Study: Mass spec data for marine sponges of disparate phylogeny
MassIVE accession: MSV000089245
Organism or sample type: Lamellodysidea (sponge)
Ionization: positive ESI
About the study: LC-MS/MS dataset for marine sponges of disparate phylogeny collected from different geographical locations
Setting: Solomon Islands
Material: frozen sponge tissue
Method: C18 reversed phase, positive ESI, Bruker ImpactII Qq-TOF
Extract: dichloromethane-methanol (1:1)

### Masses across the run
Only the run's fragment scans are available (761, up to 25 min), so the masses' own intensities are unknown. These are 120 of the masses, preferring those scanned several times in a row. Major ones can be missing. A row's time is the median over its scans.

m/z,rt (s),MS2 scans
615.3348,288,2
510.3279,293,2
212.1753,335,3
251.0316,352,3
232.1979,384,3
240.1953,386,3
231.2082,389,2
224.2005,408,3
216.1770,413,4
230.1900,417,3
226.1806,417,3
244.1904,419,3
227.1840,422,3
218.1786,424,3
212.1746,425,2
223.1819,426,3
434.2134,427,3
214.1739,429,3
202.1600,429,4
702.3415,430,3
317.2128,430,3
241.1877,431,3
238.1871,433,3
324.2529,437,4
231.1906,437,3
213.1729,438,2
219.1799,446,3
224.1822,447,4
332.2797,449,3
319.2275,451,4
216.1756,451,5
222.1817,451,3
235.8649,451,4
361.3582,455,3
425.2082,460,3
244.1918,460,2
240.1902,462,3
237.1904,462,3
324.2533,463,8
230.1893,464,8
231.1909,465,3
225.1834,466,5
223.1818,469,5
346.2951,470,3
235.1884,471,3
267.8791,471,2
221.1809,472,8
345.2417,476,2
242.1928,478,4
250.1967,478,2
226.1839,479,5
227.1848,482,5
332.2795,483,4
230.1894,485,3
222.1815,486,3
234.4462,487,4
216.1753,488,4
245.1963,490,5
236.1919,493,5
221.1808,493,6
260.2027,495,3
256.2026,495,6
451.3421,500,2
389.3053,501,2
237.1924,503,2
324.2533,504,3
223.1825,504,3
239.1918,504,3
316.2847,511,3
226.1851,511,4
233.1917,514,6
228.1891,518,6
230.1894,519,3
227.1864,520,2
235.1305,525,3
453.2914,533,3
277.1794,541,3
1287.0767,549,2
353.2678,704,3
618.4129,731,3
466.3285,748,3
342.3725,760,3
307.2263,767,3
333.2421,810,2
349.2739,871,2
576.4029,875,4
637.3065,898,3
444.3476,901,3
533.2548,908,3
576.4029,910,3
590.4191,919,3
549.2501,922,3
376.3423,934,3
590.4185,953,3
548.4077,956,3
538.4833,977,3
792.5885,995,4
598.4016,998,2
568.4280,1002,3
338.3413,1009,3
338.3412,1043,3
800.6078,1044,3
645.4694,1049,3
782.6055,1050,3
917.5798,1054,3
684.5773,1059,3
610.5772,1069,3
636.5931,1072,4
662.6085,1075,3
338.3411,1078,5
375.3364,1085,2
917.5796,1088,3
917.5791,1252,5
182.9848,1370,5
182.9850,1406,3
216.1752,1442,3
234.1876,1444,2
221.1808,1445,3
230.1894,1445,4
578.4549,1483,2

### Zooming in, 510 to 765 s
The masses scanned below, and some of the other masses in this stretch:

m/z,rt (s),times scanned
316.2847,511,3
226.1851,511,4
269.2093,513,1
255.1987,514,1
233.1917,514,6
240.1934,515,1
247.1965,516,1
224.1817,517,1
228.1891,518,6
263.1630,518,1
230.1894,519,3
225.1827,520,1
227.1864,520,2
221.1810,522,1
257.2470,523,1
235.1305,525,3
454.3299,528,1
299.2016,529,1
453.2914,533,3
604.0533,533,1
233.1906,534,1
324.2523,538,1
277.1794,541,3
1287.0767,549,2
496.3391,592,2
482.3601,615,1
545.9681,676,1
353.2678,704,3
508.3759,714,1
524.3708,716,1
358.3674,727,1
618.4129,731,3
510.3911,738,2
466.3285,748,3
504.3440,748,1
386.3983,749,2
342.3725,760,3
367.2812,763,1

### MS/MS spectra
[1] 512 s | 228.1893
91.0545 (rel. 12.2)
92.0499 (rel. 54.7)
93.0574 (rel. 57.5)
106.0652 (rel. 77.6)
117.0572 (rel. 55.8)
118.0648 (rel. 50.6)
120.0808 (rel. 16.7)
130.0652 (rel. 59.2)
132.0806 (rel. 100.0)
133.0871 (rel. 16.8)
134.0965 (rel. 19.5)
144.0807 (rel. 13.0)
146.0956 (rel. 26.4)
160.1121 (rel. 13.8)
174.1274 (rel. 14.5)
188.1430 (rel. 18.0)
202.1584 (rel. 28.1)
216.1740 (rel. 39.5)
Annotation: Unknown.

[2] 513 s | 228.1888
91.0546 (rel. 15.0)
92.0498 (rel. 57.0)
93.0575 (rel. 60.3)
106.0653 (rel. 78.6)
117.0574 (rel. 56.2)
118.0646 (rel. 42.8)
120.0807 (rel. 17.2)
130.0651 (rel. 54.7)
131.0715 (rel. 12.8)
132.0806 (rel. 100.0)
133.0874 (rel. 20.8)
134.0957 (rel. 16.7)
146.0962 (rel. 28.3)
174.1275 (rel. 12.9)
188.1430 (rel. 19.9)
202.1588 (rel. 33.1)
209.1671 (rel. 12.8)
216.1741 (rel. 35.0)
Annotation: No confident match or formula.

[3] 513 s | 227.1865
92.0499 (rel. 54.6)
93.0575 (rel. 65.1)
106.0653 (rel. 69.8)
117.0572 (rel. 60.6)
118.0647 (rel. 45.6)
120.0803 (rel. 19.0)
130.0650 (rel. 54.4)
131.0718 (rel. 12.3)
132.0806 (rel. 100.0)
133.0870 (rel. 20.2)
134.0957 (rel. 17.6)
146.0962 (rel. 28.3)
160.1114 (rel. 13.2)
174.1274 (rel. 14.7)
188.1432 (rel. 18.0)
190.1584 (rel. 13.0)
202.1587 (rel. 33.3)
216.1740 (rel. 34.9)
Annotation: Ranked ion formulas (unconfirmed): C11H23N4O+, score 0.10.

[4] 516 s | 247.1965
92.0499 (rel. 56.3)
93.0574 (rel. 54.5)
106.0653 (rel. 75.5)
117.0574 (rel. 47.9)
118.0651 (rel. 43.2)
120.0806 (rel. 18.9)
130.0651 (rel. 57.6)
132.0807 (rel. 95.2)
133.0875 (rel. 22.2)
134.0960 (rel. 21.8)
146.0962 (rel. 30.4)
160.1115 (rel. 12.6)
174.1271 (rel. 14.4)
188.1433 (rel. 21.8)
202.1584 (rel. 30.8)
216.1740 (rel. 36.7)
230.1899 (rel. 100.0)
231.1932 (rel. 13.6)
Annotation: Not annotated.

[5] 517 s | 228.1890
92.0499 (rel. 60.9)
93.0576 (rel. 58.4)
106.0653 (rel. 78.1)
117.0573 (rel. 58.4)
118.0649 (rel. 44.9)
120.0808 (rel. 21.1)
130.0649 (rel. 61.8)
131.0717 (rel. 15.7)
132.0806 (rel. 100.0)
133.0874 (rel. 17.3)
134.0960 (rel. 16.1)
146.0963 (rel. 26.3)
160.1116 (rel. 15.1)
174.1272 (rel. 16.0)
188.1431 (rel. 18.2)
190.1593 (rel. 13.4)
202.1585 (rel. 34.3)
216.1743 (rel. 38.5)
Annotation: No annotation.

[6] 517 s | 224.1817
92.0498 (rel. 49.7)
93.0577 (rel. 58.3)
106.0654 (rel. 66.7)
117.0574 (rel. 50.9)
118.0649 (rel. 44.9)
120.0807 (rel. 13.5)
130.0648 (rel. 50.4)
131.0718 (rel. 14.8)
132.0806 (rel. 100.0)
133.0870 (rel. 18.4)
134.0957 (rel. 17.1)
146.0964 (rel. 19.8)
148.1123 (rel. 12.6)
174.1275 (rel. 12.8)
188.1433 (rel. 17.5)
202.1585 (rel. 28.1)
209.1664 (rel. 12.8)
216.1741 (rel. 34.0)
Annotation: No confident match or formula.

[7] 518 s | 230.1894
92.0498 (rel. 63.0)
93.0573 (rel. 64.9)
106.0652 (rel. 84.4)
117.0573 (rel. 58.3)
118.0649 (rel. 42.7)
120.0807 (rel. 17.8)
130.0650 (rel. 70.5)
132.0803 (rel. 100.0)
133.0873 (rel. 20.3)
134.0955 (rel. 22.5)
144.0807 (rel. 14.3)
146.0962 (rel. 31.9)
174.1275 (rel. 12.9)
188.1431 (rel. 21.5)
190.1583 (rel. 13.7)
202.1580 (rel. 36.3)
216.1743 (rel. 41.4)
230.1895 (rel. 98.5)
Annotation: Likely formula C16H23N ([M+H]+, ion C16H24N+). (p = 0.78).
Peaks: 92.0498 C6H6N+ (C10H18 lost); 93.0573 C6H7N+•; 106.0652 C7H8N+ (C9H16 lost); 117.0573 C8H7N+•; 118.0649 C8H8N+ (C8H16 lost); 130.0650 C9H8N+ (C7H16 lost)

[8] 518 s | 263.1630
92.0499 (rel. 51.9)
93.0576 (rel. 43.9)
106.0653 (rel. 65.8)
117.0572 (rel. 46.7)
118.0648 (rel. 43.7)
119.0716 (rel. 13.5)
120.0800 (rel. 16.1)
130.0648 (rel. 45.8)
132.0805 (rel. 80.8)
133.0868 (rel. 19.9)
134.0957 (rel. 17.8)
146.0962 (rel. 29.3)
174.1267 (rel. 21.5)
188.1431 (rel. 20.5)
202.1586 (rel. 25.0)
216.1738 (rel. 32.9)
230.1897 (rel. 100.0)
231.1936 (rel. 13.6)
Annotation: No annotation.

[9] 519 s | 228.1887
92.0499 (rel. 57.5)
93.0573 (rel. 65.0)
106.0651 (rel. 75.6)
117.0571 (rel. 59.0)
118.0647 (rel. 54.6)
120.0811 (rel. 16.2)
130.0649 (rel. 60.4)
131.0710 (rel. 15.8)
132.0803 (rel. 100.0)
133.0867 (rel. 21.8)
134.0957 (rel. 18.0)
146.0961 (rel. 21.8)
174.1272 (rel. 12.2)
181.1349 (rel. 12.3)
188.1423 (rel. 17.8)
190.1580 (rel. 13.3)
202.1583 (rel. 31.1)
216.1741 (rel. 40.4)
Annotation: Unassigned.

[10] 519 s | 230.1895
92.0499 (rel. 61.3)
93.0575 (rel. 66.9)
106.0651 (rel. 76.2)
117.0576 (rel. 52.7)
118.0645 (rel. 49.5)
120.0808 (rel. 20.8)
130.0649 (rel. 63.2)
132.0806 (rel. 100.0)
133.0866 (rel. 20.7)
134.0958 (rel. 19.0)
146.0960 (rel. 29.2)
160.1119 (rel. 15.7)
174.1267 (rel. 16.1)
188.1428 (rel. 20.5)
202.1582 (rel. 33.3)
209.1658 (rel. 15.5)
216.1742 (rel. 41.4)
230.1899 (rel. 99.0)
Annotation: Likely formula C16H23N ([M+H]+, ion C16H24N+). (p = 0.78).
Peaks: 92.0499 C6H6N+ (C10H18 lost); 93.0575 C6H7N+•; 106.0651 C7H8N+ (C9H16 lost); 117.0576 C8H7N+•; 118.0645 C8H8N+ (C8H16 lost); 130.0649 C9H8N+ (C7H16 lost)

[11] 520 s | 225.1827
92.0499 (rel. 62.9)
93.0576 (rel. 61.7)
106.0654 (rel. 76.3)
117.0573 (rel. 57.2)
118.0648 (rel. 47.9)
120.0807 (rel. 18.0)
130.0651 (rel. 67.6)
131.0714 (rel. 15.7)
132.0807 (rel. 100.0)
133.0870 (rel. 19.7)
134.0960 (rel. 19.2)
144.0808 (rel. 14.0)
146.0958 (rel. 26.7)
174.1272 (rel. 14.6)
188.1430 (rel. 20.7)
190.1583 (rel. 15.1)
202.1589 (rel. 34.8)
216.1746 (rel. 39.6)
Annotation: Not annotated.

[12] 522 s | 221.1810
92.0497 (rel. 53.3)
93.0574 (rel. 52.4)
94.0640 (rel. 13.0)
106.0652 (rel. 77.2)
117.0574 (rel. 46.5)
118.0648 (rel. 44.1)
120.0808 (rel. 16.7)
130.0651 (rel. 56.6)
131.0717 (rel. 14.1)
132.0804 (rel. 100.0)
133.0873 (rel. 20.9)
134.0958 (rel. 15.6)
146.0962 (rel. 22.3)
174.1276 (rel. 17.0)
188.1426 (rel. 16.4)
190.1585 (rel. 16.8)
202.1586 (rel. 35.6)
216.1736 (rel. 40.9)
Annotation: Unassigned.

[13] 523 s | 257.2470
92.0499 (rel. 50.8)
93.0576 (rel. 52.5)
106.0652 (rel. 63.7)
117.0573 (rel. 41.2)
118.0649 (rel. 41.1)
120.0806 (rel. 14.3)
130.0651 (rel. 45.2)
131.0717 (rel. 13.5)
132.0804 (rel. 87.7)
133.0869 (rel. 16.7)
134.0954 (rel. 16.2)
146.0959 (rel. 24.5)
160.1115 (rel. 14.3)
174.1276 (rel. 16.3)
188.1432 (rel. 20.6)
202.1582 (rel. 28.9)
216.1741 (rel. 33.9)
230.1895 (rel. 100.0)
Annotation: No confident match or formula.

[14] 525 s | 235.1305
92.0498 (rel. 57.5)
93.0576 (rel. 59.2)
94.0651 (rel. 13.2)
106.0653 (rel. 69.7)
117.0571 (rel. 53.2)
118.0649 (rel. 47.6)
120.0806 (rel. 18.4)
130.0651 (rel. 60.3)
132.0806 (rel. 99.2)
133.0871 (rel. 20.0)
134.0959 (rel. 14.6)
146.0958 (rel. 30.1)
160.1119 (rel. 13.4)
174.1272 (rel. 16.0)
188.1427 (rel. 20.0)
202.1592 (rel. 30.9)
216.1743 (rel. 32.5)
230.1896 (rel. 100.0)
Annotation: Unknown.

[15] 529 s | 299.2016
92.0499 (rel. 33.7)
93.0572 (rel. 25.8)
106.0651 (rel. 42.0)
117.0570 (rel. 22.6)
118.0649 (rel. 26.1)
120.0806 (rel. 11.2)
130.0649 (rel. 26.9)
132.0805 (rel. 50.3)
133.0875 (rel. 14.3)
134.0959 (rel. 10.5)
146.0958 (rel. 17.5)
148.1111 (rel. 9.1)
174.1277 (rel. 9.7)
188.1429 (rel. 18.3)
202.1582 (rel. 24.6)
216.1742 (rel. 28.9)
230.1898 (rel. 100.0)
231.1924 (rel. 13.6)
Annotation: Low-mass fragments fit 106.0651 C7H8N+, 92.0499 C6H6N+.

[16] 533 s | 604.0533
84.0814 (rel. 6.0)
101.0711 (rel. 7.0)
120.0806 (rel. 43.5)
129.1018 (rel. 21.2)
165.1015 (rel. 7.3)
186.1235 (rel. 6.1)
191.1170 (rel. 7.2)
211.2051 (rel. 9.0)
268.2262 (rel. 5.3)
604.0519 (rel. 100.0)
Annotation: Low-mass fragments fit 129.1018 C6H13N2O+, 101.0711 C4H9N2O+.

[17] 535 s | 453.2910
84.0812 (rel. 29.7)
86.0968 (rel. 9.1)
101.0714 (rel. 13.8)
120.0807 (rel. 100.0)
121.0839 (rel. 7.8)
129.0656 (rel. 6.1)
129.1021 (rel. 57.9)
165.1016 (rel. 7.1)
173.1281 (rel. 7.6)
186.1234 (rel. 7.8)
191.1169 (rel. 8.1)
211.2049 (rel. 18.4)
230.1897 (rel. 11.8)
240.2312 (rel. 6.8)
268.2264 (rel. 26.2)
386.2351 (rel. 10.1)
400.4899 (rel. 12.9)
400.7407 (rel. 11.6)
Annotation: Low-mass fragments fit 173.1281 C8H17N2O2+, 129.1021 C6H13N2O+, 129.0656 C5H9N2O2+, 101.0714 C4H9N2O+, 86.0968 C5H12N+, 84.0812 C5H10N+.

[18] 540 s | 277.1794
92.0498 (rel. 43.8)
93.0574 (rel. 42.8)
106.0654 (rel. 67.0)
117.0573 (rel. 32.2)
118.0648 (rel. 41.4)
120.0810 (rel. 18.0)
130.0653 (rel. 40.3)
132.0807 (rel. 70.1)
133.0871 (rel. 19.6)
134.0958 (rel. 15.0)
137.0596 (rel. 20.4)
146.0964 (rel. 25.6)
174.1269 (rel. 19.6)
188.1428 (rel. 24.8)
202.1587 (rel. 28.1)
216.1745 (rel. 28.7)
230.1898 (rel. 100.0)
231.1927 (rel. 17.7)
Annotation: Unassigned.

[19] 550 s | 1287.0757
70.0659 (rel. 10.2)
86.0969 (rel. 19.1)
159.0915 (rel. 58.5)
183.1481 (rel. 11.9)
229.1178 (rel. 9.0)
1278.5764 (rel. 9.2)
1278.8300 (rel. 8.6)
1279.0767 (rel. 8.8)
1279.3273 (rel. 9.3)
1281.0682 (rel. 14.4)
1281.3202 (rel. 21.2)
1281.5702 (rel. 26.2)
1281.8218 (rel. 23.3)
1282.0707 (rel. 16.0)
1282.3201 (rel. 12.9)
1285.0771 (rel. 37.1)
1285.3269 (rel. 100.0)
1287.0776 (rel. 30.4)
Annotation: Low-mass fragments fit 159.0915 C10H11N2+, 86.0969 C5H12N+.

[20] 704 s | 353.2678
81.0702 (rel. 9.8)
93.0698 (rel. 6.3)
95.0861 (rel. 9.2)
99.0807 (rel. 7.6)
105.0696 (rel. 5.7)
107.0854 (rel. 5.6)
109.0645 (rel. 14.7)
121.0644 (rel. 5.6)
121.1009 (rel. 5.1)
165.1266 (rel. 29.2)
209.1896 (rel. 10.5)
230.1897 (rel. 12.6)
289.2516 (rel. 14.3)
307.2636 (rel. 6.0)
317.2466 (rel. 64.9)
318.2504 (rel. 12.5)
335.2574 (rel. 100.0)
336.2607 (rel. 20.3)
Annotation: Likely formula C21H36O4 ([M+H]+, ion C21H37O4+). (p = 0.89).
Peaks: 81.0702 C6H9+; 93.0698 C7H9+; 95.0861 C7H11+; 99.0807 C6H11O+; 105.0696 C8H9+; 107.0854 C8H11+; 109.0645 C7H9O+; 121.0644 C8H9O+; 121.1009 C9H13+; 165.1266 C11H17O+ (C10H20O3 lost); 209.1896 C14H25O+ (C7H12O3 lost); 289.2516 C20H33O+ (CH2O2 + H2O lost); 307.2636 C20H35O2+ (CH2O2 lost); 317.2466 C21H33O2+ (2 H2O lost); 335.2574 C21H35O3+ (H2O lost)

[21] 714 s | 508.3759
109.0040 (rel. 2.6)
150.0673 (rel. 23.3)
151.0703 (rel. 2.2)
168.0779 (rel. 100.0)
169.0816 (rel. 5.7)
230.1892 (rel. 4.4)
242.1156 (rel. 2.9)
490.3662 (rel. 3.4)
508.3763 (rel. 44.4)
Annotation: Composition C26H55NO6P+; not identified further. (p = 0.99). Class: Glycerophospholipids.
Peaks: 168.0779 C5H15NO3P+; 508.3763 C26H55NO6P+ (precursor)
Chance of each structure for C26H54NO6P [M+H]+: CCCCCCCCCCCCCCCCCC(=O)OCC(O)COP(=O)([O-])CC[N+](C)(C)C (in silico) 0.14; CCCCCCCCCCCCCCCCOCC(COP(=O)([O-])CC[N+](C)(C)C)OC(C)=O 0.04; not listed 0.82

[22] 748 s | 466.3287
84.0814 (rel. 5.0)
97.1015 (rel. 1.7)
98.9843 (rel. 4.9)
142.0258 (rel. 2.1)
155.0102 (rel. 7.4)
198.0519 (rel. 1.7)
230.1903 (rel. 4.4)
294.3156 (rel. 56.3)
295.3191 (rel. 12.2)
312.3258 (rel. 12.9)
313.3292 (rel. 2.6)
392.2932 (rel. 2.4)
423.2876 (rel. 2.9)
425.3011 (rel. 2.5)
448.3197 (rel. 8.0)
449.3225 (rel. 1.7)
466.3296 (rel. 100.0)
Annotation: Likely formula C23H48NO6P ([M+H]+, ion C23H49NO6P+). (p = 0.97). Class: Glycerophospholipids.
Peaks: 84.0814 C5H10N+; 98.9843 H4O4P+; 155.0102 C3H8O5P+; 294.3156 C20H40N+ (C3H9O6P lost); 312.3258 C20H42NO+ (C3H7O5P lost); 392.2932 C20H43NO4P+ (C3H6O2 lost); 423.2876 C21H44O6P+ (C2H5N lost); 425.3011 C21H46O6P+ (C2H3N lost); 448.3197 C23H47NO5P+ (H2O lost); 466.3296 C23H49NO6P+ (precursor)
Chance of each structure for C23H48NO6P [M+H]+: CCCCCCCCC=CCCCCCCCCNCCOP(=O)(O)OCC(O)CO (in silico) 0.09; not listed 0.91

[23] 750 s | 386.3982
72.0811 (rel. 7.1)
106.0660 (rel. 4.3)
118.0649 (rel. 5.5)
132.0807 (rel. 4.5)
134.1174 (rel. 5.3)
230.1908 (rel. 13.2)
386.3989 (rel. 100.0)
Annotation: Ion formula probably C24H52NO2+.

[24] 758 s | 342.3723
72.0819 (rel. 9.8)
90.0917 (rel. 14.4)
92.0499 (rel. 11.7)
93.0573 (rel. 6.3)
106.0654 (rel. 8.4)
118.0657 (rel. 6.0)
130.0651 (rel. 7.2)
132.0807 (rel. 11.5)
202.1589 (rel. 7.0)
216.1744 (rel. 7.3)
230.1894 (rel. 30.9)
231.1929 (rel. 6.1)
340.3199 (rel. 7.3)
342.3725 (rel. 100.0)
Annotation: Low-mass fragments fit 130.0651 C9H8N+, 106.0654 C7H8N+, 92.0499 C6H6N+, 90.0917 C4H12NO+.

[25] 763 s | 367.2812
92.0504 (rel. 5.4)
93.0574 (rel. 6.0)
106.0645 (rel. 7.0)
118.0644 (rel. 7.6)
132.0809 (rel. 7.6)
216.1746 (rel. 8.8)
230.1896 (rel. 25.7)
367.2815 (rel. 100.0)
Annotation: Low-mass fragments fit 106.0645 C7H8N+.

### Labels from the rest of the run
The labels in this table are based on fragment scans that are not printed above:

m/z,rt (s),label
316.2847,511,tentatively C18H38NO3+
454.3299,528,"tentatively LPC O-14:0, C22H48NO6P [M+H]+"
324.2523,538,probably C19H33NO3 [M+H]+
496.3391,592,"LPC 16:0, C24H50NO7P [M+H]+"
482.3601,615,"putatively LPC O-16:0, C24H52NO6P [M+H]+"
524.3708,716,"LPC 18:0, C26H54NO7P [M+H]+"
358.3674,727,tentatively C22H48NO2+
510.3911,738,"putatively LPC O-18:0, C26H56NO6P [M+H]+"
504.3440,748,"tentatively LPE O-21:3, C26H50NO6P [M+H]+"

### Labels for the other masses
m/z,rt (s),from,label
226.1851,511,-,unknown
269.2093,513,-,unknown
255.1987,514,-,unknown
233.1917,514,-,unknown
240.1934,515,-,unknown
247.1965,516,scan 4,unknown
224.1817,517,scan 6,unknown
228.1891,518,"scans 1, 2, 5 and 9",unknown
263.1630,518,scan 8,unknown
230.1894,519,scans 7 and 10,probably C16H23N [M+H]+
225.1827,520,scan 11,unknown
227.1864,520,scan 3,unknown
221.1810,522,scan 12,unknown
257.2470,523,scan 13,unknown
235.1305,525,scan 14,unknown
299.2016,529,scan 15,unknown
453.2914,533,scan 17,unknown
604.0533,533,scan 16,unknown
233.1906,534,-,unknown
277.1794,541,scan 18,unknown
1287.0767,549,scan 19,unknown
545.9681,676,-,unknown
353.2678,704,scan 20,probably C21H36O4 [M+H]+
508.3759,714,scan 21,C26H55NO6P+
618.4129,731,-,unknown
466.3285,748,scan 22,probably C23H48NO6P [M+H]+
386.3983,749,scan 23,tentatively C24H52NO2+
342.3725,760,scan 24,unknown
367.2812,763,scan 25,unknown